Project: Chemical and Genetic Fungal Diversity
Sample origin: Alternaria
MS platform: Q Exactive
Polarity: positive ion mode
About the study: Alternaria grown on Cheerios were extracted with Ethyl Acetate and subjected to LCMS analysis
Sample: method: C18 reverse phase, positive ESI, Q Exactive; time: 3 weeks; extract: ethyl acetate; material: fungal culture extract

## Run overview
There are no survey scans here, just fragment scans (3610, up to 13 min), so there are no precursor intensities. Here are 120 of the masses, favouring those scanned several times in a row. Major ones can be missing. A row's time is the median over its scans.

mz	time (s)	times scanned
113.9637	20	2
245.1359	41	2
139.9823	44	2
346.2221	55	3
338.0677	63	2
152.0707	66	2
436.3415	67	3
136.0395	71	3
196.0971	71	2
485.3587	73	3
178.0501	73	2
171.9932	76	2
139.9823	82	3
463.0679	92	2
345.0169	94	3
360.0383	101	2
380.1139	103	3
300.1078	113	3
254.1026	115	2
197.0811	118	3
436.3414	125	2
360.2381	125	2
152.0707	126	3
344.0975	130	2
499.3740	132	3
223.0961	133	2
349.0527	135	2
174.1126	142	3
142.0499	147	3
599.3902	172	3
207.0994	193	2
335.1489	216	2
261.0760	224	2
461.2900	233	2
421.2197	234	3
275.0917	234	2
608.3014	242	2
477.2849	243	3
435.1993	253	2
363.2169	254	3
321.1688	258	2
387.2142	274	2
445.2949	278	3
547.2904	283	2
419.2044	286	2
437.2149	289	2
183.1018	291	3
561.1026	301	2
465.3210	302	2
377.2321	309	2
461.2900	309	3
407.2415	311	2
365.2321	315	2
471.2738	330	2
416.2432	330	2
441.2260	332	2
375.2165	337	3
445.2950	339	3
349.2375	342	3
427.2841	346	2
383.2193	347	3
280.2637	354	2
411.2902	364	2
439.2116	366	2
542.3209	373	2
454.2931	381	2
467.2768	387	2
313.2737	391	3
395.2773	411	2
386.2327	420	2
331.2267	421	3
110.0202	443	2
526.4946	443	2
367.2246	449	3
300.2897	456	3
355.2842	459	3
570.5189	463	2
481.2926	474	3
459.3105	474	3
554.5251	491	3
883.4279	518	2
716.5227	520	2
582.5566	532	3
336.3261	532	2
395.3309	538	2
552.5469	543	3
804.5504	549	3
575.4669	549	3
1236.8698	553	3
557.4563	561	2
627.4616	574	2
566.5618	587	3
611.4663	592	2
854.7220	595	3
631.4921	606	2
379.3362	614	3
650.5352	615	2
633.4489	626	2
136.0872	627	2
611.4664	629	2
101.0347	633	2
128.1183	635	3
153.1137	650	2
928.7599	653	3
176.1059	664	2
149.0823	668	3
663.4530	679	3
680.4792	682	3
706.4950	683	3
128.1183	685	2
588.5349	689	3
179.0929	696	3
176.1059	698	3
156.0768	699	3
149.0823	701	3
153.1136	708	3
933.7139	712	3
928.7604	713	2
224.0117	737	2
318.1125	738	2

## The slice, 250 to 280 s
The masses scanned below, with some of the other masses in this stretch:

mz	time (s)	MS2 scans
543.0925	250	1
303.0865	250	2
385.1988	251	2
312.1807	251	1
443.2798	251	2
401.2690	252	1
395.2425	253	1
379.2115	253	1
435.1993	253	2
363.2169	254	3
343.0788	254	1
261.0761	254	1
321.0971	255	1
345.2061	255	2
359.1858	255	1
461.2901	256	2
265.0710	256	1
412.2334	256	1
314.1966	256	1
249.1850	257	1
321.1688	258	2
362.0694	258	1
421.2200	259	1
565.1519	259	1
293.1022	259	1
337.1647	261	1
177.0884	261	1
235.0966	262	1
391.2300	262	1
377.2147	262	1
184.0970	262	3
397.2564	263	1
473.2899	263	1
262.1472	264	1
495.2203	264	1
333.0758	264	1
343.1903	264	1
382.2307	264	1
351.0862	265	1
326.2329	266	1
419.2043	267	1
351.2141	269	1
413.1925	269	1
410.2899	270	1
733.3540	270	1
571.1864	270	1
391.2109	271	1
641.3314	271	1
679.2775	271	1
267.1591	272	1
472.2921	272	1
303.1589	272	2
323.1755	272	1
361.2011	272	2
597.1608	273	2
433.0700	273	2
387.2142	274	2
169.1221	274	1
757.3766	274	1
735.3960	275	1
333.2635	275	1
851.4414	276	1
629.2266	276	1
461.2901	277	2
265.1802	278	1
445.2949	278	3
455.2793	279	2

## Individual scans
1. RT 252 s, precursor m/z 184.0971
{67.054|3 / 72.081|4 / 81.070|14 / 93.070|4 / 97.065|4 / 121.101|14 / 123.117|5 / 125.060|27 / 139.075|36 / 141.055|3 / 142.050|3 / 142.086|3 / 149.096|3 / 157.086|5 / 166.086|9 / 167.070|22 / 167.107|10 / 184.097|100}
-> C9H14NO3+; most likely C9H13NO3 as [M+H]+. No structure assigned. (p = 0.92).
Fragment ions:
- 184.097 C9H14NO3+ precursor
- 167.070 C9H11O3+ (loss of NH3)
- 166.086 C9H12NO2+ (loss of H2O)
- 157.086 C8H13O3+ (loss of HCN)
- 142.086 C7H12NO2+ (loss of C2H2O)
- 142.050 C6H8NO3+ (loss of C3H6)
- 141.055 C7H9O3+ (loss of C2H5N)
- 139.075 C8H11O2+ (loss of CH3NO)
- 125.060 C7H9O2+ (loss of C2H5NO)
- 97.065 C6H9O+ (loss of C3H5NO2)
- 93.070 C7H9+ (loss of C2H5NO3)
- 81.070 C6H9+ (loss of C3H5NO3)
- 72.081 C4H10N+ (loss of C5H4O3)
- 67.054 C5H7+ (loss of C4H7NO3)
Structure candidates for C9H13NO3 [M+H]+, most likely first:
- 3-Aipta, CC(=O)C1=C(O)C(C(C)C)NC1=O (0.20)
- not listed (0.80)

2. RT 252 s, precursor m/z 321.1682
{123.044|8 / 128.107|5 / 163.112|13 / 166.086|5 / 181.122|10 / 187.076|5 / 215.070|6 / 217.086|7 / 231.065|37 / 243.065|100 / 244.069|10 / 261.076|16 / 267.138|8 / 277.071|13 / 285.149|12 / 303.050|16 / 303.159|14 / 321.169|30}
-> Likely metal adduct ion. (p = 0.55)

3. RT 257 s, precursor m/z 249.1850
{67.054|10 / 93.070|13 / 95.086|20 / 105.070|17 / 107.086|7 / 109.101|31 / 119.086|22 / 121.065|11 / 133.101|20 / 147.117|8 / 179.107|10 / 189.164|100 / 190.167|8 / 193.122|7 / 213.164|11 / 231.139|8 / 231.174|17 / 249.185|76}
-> Ion formula C16H25O2+; adduct and structure open. (p = 1.00).
Fragment ions:
- 249.185 C16H25O2+ precursor
- 231.174 C16H23O+ (loss of H2O)
- 213.164 C16H21+ (loss of 2 H2O)
- 193.122 C12H17O2+ (loss of C4H8)
- 189.164 C14H21+ (loss of C2H4O2)
- 179.107 C11H15O2+ (loss of C5H10)
- 147.117 C11H15+ (loss of C5H10O2)
- 133.101 C10H13+ (loss of C6H12O2)
- 121.065 C8H9O+ (loss of C8H16O)
- 119.086 C9H11+ (loss of C7H14O2)
- 109.101 C8H13+ (loss of C8H12O2)
- 107.086 C8H11+ (loss of C8H14O2)
- 105.070 C8H9+ (loss of C8H16O2)
- 95.086 C7H11+ (loss of C9H14O2)
- 93.070 C7H9+ (loss of C9H16O2)
- 67.054 C5H7+ (loss of C11H18O2)

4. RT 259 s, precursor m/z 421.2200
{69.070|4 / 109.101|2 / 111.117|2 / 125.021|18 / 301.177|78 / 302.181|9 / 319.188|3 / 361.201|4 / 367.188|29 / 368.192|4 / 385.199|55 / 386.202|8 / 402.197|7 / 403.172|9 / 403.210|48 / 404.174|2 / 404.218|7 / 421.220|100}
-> C21H34NaO7+; most likely C21H34O7 as [M+Na]+. No structure assigned. (p = 0.95).
Fragment ions:
- 421.220 C21H34NaO7+ precursor
- 403.210 C21H32NaO6+ (loss of H2O)
- 361.201 C21H29O5+
- 301.177 C17H26NaO3+ (loss of C4H8O4)
- 125.021 C4H6NaO3+
- 69.070 C5H9+

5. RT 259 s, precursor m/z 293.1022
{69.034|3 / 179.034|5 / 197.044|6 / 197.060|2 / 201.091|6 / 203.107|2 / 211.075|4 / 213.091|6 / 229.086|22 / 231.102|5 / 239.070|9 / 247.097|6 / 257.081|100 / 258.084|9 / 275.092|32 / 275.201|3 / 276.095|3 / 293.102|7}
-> Altenuene, C15H16O6, [M+H]+, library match (level 2). SMILES O=C1OC2(C)CC(O)C(O)C=C2c2cc(OC)cc(O)c21. Compound class: Organoheterocyclic compounds / Benzopyrans.
Fragment ions:
- 293.102 C15H17O6+ precursor
- 275.092 C15H15O5+ (loss of H2O)
- 257.081 C15H13O4+ (loss of 2 H2O)
- 247.097 C14H15O4+ (loss of CH2O2)
- 239.070 C15H11O3+ (loss of 3 H2O)
- 231.102 C14H15O3+ (loss of CH2O3)
- 229.086 C14H13O3+ (loss of CH2O2 + H2O)
- 213.091 C14H13O2+ (loss of CH4O4)
- 211.075 C14H11O2+
- 203.107 C13H15O2+ (loss of C2H2O4)
- 201.091 C13H13O2+ (loss of C2H4O4)
- 197.060 C13H9O2+
- 179.034 C9H7O4+ (loss of C6H10O2)

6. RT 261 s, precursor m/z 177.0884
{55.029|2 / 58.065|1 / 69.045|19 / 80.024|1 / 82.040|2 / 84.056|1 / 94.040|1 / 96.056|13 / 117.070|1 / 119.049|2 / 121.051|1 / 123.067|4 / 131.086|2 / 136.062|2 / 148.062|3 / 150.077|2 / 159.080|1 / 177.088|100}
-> Ion formula C7H9N6+; adduct and structure open. (p = 0.99).
Fragment ions:
- 177.088 C7H9N6+ precursor
- 150.077 C6H8N5+ (loss of HCN)
- 148.062 C6H6N5+ (loss of CH3N)
- 136.062 C5H6N5+ (loss of C2H3N)
- 123.067 C5H7N4+ (loss of C2H2N2)
- 121.051 C5H5N4+ (loss of C2H4N2)
- 96.056 C4H6N3+ (loss of C3H3N3)
- 94.040 C4H4N3+ (loss of C3H5N3)
- 84.056 C3H6N3+ (loss of C4H3N3)
- 82.040 C3H4N3+ (loss of C4H5N3)
- 80.024 C3H2N3+ (loss of C4H7N3)
- 69.045 C3H5N2+ (loss of C4H4N4)
- 55.029 C2H3N2+ (loss of C5H6N4)

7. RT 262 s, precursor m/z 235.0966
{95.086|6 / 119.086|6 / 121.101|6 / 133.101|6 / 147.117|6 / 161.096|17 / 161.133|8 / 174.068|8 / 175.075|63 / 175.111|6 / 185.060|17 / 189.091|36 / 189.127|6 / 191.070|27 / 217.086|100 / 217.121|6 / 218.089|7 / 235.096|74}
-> C13H15O4+; most likely C13H14O4 as [M+H]+. No structure assigned. (p = 0.83).
Fragment ions:
- 235.096 C13H15O4+ precursor
- 217.086 C13H13O3+ (loss of H2O)
- 191.070 C11H11O3+ (loss of C2H4O)
- 189.091 C12H13O2+ (loss of CH2O2)
- 185.060 C12H9O2+
- 175.075 C11H11O2+ (loss of C2H4O2)
- 161.096 C11H13O+ (loss of C2H2O3)
- 147.117 C11H15+ (loss of C2O4)
- 133.101 C10H13+ (loss of C3H2O4)
- 119.086 C9H11+ (loss of C4H4O4)
- 95.086 C7H11+ (loss of C6H4O4)

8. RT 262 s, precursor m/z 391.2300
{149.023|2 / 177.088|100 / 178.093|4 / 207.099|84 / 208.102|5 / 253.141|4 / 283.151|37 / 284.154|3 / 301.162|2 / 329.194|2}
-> Level 2: Hexa(methoxymethyl)melamine | C15H30N6O6 | [M+H]+ | COCN(COC)c1nc(N(COC)COC)nc(N(COC)COC)n1.
Fragment ions:
- 329.194 C13H25N6O4+ (loss of C2H6O2)
- 301.162 C11H21N6O4+ (loss of C4H10O2)
- 207.099 C8H11N6O+
- 177.088 C7H9N6+

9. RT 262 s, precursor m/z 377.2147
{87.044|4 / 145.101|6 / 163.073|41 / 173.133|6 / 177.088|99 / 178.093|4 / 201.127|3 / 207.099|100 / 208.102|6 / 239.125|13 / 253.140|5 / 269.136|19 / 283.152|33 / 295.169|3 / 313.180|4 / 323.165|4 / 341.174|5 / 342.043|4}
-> Level 2: C14H28N6O6 | [M+H]+ | COCN(CO)c1nc(N(COC)COC)nc(N(COC)COC)n1.
Fragment ions:
- 283.152 C11H19N6O3+
- 253.140 C9H21N2O6+ (loss of C5H8N4)
- 207.099 C8H11N6O+
- 177.088 C7H9N6+
- 163.073 C6H7N6+

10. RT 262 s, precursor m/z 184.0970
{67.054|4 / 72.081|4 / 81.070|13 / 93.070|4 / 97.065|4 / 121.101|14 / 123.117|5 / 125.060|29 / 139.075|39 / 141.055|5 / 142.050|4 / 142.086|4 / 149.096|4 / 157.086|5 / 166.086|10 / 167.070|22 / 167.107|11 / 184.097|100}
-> C9H14NO3+; most likely C9H13NO3 as [M+H]+. No structure assigned. (p = 0.93).
Fragment ions:
- 184.097 C9H14NO3+ precursor
- 167.070 C9H11O3+ (loss of NH3)
- 166.086 C9H12NO2+ (loss of H2O)
- 157.086 C8H13O3+ (loss of HCN)
- 142.086 C7H12NO2+ (loss of C2H2O)
- 142.050 C6H8NO3+ (loss of C3H6)
- 141.055 C7H9O3+ (loss of C2H5N)
- 139.075 C8H11O2+ (loss of CH3NO)
- 125.060 C7H9O2+ (loss of C2H5NO)
- 97.065 C6H9O+ (loss of C3H5NO2)
- 93.070 C7H9+ (loss of C2H5NO3)
- 81.070 C6H9+ (loss of C3H5NO3)
- 72.081 C4H10N+ (loss of C5H4O3)
- 67.054 C5H7+ (loss of C4H7NO3)
Structure candidates for C9H13NO3 [M+H]+, most likely first:
- 3-Aipta, CC(=O)C1=C(O)C(C(C)C)NC1=O (0.20)
- not listed (0.80)

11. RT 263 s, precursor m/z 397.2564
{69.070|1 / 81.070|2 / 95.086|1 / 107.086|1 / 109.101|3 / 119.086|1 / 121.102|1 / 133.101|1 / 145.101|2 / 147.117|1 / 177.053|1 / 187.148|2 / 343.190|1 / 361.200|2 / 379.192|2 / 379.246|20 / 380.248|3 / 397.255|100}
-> C20H38NaO6+; most likely C20H38O6 as [M+Na]+. No structure assigned. (p = 0.91). Class: Prenol lipids.
Fragment ions:
- 397.255 C20H38NaO6+ precursor
- 379.246 C20H36NaO5+ (loss of H2O)
- 187.148 C14H19+
- 147.117 C11H15+
- 145.101 C11H13+
- 133.101 C10H13+
- 119.086 C9H11+
- 109.101 C8H13+
- 107.086 C8H11+
- 95.086 C7H11+
- 81.070 C6H9+
- 69.070 C5H9+

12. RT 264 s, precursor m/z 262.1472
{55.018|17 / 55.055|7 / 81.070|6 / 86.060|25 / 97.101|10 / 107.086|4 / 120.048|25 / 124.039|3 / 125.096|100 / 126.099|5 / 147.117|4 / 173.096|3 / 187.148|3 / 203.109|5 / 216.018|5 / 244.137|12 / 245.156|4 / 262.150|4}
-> C12H24NO3S+; most likely C12H23NO3S as [M+H]+. No structure assigned. (p = 0.99). Class: Fatty Acyls.
Fragment ions:
- 262.150 C12H24NO3S+ precursor
- 244.137 C12H22NO2S+ (loss of H2O)
- 125.096 C8H13O+ (loss of C4H11NO2S)
- 120.048 C4H10NOS+ (loss of C8H14O2)
- 97.101 C7H13+ (loss of C5H11NO3S)
- 86.060 C4H8NO+ (loss of C8H16O2S)
- 81.070 C6H9+ (loss of C6H15NO3S)
- 55.055 C4H7+
- 55.018 C3H3O+

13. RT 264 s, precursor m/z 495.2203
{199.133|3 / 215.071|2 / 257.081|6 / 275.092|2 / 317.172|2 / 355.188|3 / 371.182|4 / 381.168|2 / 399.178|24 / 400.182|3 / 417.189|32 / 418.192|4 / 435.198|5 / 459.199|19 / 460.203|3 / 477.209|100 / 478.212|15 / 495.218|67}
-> C23H36NaO10+; most likely C23H36O10 as [M+Na]+. No structure assigned. (p = 0.97).
Fragment ions:
- 495.218 C23H36NaO10+ precursor
- 477.209 C23H34NaO9+ (loss of H2O)
- 435.198 C21H32NaO8+ (loss of C2H4O2)
- 417.189 C21H30NaO7+ (loss of C2H6O3)
- 257.081 C15H13O4+

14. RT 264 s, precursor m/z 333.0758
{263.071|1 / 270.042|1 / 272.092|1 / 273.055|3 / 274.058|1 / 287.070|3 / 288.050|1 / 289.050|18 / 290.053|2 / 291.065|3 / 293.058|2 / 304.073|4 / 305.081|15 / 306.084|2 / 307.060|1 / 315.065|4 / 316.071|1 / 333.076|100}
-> Ion formula C20H13O5+; adduct and structure open. (p = 0.99).
Fragment ions:
- 333.076 C20H13O5+ precursor
- 315.065 C20H11O4+ (loss of H2O)
- 305.081 C19H13O4+ (loss of CO)
- 304.073 C19H12O4+•
- 291.065 C18H11O4+ (loss of C2H2O)
- 287.070 C19H11O3+ (loss of CH2O2)
- 263.071 C17H11O3+ (loss of C3H2O2)

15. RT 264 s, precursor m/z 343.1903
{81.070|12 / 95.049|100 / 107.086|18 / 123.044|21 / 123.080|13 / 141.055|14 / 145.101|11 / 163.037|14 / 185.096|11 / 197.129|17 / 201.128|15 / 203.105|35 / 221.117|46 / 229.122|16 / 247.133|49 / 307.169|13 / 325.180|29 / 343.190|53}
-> Ion formula C21H27O4+; adduct and structure open. (p = 1.00).
Fragment ions:
- 343.190 C21H27O4+ precursor
- 325.180 C21H25O3+ (loss of H2O)
- 307.169 C21H23O2+ (loss of 2 H2O)
- 247.133 C15H19O3+ (loss of C6H8O)
- 229.122 C15H17O2+ (loss of C6H10O2)
- 221.117 C13H17O3+ (loss of C8H10O)
- 201.128 C14H17O+ (loss of C7H10O3)
- 185.096 C13H13O+ (loss of C8H14O3)
- 145.101 C11H13+ (loss of C10H14O4)
- 141.055 C7H9O3+
- 123.080 C8H11O+
- 123.044 C7H7O2+
- 107.086 C8H11+
- 95.049 C6H7O+
- 81.070 C6H9+

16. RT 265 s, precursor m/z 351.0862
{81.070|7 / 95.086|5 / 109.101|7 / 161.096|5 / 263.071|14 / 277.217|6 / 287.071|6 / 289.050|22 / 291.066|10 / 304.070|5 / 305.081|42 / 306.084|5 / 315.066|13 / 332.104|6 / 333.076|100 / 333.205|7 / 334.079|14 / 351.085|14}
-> Ion formula C20H15O6+; adduct and structure open. (p = 1.00).
Fragment ions:
- 351.085 C20H15O6+ precursor
- 333.076 C20H13O5+ (loss of H2O)
- 315.066 C20H11O4+ (loss of 2 H2O)
- 305.081 C19H13O4+ (loss of CH2O2)
- 291.066 C18H11O4+ (loss of C2H4O2)
- 287.071 C19H11O3+ (loss of CH2O2 + H2O)
- 263.071 C17H11O3+ (loss of C3H4O3)

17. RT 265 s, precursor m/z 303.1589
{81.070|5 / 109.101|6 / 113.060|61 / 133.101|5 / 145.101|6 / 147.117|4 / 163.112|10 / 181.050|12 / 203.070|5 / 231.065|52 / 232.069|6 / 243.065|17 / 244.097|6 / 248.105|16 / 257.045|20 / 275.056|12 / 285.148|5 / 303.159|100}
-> Ion formula C18H23O4+; adduct and structure open. (p = 0.98).
Fragment ions:
- 303.159 C18H23O4+ precursor
- 285.148 C18H21O3+ (loss of H2O)
- 248.105 C14H16O4+•
- 231.065 C13H11O4+ (loss of C5H12)
- 203.070 C12H11O3+ (loss of C6H12O)
- 181.050 C9H9O4+ (loss of C9H14)
- 163.112 C11H15O+ (loss of C7H8O3)
- 147.117 C11H15+ (loss of C7H8O4)
- 145.101 C11H13+ (loss of C7H10O4)
- 133.101 C10H13+ (loss of C8H10O4)
- 113.060 C6H9O2+ (loss of C12H14O2)
- 109.101 C8H13+ (loss of C10H10O4)
- 81.070 C6H9+
Structure candidates for C18H22O4 [M+H]+, most likely first:
- prosolanapyrone III, CC=CC=CCCCCC=Cc1cc(OC)c(C=O)c(=O)o1 (0.18)
- Solanapyrone A, COc1cc(C2C(C)C=CC3CCCCC32)oc(=O)c1C=O (0.15)
- not listed (0.67)

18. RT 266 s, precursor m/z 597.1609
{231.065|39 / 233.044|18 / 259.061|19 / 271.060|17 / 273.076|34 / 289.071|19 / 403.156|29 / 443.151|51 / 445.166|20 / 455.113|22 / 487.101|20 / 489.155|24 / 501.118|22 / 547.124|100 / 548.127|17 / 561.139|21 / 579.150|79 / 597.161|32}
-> C30H29O13+; most likely C30H28O13 as [M+H]+. No structure assigned. (p = 0.92).
Fragment ions:
- 597.161 C30H29O13+ precursor
- 579.150 C30H27O12+ (loss of H2O)
- 561.139 C30H25O11+ (loss of 2 H2O)
- 547.124 C29H23O11+
- 501.118 C28H21O9+
- 489.155 C28H25O8+ (loss of C2H4O5)
- 455.113 C27H19O7+
- 445.166 C27H25O6+ (loss of C3H4O7)
- 289.071 C15H13O6+
- 273.076 C15H13O5+
- 271.060 C15H11O5+
- 259.061 C14H11O5+
- 233.044 C12H9O5+
- 231.065 C13H11O4+

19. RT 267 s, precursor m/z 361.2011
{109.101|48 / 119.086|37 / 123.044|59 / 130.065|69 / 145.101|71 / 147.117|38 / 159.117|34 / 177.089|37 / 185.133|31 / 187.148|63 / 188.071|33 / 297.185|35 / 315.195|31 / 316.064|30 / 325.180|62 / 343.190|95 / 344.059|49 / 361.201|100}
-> Ion formula C21H29O5+; adduct and structure open. (p = 1.00).
Fragment ions:
- 361.201 C21H29O5+ precursor
- 343.190 C21H27O4+ (loss of H2O)
- 325.180 C21H25O3+ (loss of 2 H2O)
- 315.195 C20H27O3+ (loss of CH2O2)
- 297.185 C20H25O2+ (loss of CH2O2 + H2O)
- 187.148 C14H19+ (loss of C7H10O5)
- 185.133 C14H17+ (loss of C7H12O5)
- 159.117 C12H15+
- 147.117 C11H15+
- 145.101 C11H13+
- 123.044 C7H7O2+
- 119.086 C9H11+
- 109.101 C8H13+

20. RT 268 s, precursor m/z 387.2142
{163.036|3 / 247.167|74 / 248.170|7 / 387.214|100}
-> C21H32NaO5+; most likely C21H32O5 as [M+Na]+. No structure assigned. (p = 0.98).
Fragment ions:
- 387.214 C21H32NaO5+ precursor
- 247.167 C14H24NaO2+ (loss of C7H8O3)
- 163.036 C7H8NaO3+
Structure candidates for C21H32O5 [M+Na]+, most likely first:
- Talarolutin B, CC1CC(=O)C2=C(O1)OC1(C)CCC3C(C)(C)C(O)CC(O)C3(C)C1C2 (0.22)
- Tricycloalternarene 6a, CC(CCC(O)C(C)(C)O)C1=CCC2(C)OC3=C(CC12)C(=O)CCC3O (0.11)
- Tricycloalternarene E, CC(CO)CCCC(C)C1=CCC2(C)OC3=C(CC12O)C(=O)C(O)CC3 (0.11)
- Tricycloalternarene 6b, CC(CCC(O)C(C)(C)O)C1=CCC2(C)OC3=C(CC12)C(=O)C(O)CC3 (0.08)
- not listed (0.48)

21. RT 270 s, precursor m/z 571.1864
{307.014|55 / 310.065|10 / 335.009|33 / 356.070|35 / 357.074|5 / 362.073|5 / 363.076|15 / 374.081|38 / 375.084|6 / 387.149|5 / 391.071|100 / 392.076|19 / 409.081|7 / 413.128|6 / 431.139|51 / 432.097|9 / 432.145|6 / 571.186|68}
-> Ion C25H25F2N8O6+; neutral C25H24F2N8O6, RDBE 17; structure open.
Fragment ions:
- 571.186 C25H25F2N8O6+ precursor
- 413.128 C18H15F2N8O2+ (loss of C7H10O4)
- 356.070 C15H8F2N7O2+

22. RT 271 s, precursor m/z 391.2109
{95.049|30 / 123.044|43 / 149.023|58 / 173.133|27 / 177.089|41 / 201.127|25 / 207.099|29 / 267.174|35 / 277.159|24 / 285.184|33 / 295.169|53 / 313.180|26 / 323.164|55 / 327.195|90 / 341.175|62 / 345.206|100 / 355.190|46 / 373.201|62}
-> Ion formula C22H31O6+; adduct and structure open. (p = 1.00).
Fragment ions:
- 373.201 C22H29O5+ (loss of H2O)
- 355.190 C22H27O4+ (loss of 2 H2O)
- 345.206 C21H29O4+ (loss of CH2O2)
- 341.175 C21H25O4+
- 327.195 C21H27O3+ (loss of CH2O2 + H2O)
- 323.164 C21H23O3+
- 313.180 C20H25O3+ (loss of C2H6O3)
- 295.169 C20H23O2+
- 285.184 C19H25O2+ (loss of C3H6O4)
- 277.159 C20H21O+
- 267.174 C19H23O+ (loss of C3H8O5)
- 201.127 C14H17O+ (loss of C8H14O5)
- 173.133 C13H17+
- 149.023 C8H5O3+
- 123.044 C7H7O2+
- 95.049 C6H7O+

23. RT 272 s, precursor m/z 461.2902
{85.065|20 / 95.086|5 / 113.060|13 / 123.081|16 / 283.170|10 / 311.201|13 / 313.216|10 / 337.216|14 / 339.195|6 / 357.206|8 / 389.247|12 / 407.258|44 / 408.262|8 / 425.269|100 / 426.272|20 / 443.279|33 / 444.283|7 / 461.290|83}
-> Ion formula C27H41O6+; adduct and structure open. (p = 0.98).
Fragment ions:
- 461.290 C27H41O6+ precursor
- 443.279 C27H39O5+ (loss of H2O)
- 425.269 C27H37O4+ (loss of 2 H2O)
- 407.258 C27H35O3+ (loss of 3 H2O)
- 389.247 C27H33O2+
- 357.206 C22H29O4+ (loss of C5H12O2)
- 313.216 C21H29O2+ (loss of C6H12O4)
- 311.201 C21H27O2+ (loss of C6H14O4)
- 283.170 C19H23O2+ (loss of C8H18O4)
- 123.081 C8H11O+
- 113.060 C6H9O2+
- 95.086 C7H11+
- 85.065 C5H9O+

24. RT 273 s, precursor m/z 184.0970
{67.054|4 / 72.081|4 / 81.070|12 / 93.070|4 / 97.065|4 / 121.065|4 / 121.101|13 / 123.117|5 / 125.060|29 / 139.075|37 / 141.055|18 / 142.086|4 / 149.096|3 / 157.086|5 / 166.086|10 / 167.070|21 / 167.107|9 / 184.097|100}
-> C9H14NO3+; most likely C9H13NO3 as [M+H]+. No structure assigned. (p = 0.93).
Fragment ions:
- 184.097 C9H14NO3+ precursor
- 167.070 C9H11O3+ (loss of NH3)
- 166.086 C9H12NO2+ (loss of H2O)
- 157.086 C8H13O3+ (loss of HCN)
- 142.086 C7H12NO2+ (loss of C2H2O)
- 141.055 C7H9O3+ (loss of C2H5N)
- 139.075 C8H11O2+ (loss of CH3NO)
- 125.060 C7H9O2+ (loss of C2H5NO)
- 121.065 C8H9O+ (loss of CH5NO2)
- 97.065 C6H9O+ (loss of C3H5NO2)
- 93.070 C7H9+ (loss of C2H5NO3)
- 81.070 C6H9+ (loss of C3H5NO3)
- 72.081 C4H10N+ (loss of C5H4O3)
- 67.054 C5H7+ (loss of C4H7NO3)
Structure candidates for C9H13NO3 [M+H]+, most likely first:
- 3-Aipta, CC(=O)C1=C(O)C(C(C)C)NC1=O (0.20)
- not listed (0.80)

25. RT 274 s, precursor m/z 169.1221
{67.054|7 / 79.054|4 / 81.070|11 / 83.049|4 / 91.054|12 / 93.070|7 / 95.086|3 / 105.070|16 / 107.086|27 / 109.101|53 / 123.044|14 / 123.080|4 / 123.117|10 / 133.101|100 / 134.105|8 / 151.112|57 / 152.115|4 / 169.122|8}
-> Ion formula C10H17O2+; adduct and structure open. (p = 1.00).
Fragment ions:
- 169.122 C10H17O2+ precursor
- 151.112 C10H15O+ (loss of H2O)
- 133.101 C10H13+ (loss of 2 H2O)
- 123.117 C9H15+ (loss of CH2O2)
- 123.080 C8H11O+ (loss of C2H6O)
- 109.101 C8H13+ (loss of C2H4O2)
- 107.086 C8H11+ (loss of C2H6O2)
- 105.070 C8H9+
- 93.070 C7H9+ (loss of C3H8O2)
- 91.054 C7H7+
- 81.070 C6H9+ (loss of C4H8O2)
- 79.054 C6H7+ (loss of C4H10O2)
- 67.054 C5H7+ (loss of C5H10O2)

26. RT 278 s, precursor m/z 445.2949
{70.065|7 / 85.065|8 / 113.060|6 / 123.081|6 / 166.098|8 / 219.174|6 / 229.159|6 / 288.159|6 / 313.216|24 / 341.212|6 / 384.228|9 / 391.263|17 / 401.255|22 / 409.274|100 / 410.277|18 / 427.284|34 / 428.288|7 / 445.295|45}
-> Ion formula C27H41O5+; adduct and structure open. (p = 0.97).
Fragment ions:
- 445.295 C27H41O5+ precursor
- 427.284 C27H39O4+ (loss of H2O)
- 409.274 C27H37O3+ (loss of 2 H2O)
- 391.263 C27H35O2+ (loss of 3 H2O)
- 341.212 C22H29O3+ (loss of C5H12O2)
- 313.216 C21H29O2+ (loss of C6H12O3)
- 229.159 C16H21O+
- 219.174 C15H23O+
- 123.081 C8H11O+
- 113.060 C6H9O2+
- 85.065 C5H9O+

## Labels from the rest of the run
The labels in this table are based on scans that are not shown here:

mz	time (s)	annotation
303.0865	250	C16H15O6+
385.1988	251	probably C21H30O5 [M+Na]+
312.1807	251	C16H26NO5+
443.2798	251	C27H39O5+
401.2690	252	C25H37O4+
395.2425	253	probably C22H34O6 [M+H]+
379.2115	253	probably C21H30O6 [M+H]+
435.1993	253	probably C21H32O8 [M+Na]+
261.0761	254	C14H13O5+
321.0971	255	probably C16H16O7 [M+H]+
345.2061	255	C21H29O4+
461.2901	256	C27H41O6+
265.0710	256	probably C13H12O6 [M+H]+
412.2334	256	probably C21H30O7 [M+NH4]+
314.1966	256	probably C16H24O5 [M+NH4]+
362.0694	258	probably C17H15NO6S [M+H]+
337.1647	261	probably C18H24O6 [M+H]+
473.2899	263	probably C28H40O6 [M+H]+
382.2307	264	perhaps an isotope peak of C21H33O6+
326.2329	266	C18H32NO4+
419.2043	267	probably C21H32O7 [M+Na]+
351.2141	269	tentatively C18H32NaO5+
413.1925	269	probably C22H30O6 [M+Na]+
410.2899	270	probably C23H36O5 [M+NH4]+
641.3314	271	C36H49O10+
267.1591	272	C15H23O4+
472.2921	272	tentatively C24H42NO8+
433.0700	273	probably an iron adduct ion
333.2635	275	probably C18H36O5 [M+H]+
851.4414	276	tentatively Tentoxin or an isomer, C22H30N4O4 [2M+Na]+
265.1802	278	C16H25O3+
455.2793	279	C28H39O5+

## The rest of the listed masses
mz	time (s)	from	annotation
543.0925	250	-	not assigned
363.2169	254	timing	probably [M+H]+ of the molecule that gives 385.1988 (C21H30O5)
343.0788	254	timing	probably [M+Na]+ of the molecule that gives 321.0971 (C16H16O7)
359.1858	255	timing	probably [M+H-2H2O]+ of the molecule that gives 412.2334 (C21H30O7)
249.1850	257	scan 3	C16H25O2+
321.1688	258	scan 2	probably a metal adduct ion
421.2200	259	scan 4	probably C21H34O7 [M+Na]+
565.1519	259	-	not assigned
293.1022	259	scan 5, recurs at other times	putatively Altenuene, C15H16O6 [M+H]+ (perhaps background, or a peak's tail)
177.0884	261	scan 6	C7H9N6+
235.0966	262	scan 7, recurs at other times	probably C13H14O4 [M+H]+ (perhaps background, or a peak's tail)
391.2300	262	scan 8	putatively Hexa(methoxymethyl)melamine, C15H30N6O6 [M+H]+, usually a lab contaminant
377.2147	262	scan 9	putatively COCN(CO)c1nc(N(COC)COC)nc(N(COC)COC)n1, C14H28N6O6 [M+H]+, usually a lab contaminant
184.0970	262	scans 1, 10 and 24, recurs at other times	probably C9H13NO3 [M+H]+ (perhaps background, or a peak's tail)
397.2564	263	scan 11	probably C20H38O6 [M+Na]+
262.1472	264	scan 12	probably C12H23NO3S [M+H]+
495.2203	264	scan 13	probably C23H36O10 [M+Na]+
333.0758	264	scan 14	C20H13O5+
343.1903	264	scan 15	C21H27O4+
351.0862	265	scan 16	C20H15O6+
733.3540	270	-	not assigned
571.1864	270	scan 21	C25H25F2N8O6+
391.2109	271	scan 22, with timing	probably [M+H]+ of the molecule that gives 413.1925 (C22H30O6)
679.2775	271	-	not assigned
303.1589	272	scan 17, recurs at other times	C18H23O4+ (perhaps background, or a peak's tail)
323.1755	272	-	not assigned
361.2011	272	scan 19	C21H29O5+
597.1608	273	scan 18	probably C30H28O13 [M+H]+
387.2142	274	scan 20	probably C21H32O5 [M+Na]+
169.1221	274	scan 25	C10H17O2+
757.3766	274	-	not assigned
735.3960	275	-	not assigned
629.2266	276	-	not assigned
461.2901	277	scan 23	C27H41O6+
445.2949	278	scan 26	C27H41O5+

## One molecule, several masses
- At 251 s, 2 masses probably come from one molecule, C21H30O5: 385.1988 [M+Na]+ and 363.2169 [M+H]+.
- At 255 s, 2 masses probably come from one molecule, C16H16O7: 321.0971 [M+H]+ and 343.0788 [M+Na]+.
- At 256 s, 2 masses probably come from one molecule, C21H30O7: 412.2334 [M+NH4]+ and 359.1858 [M+H-2H2O]+.
- At 269 s, 2 masses probably come from one molecule, C22H30O6: 413.1925 [M+Na]+ and 391.2109 [M+H]+.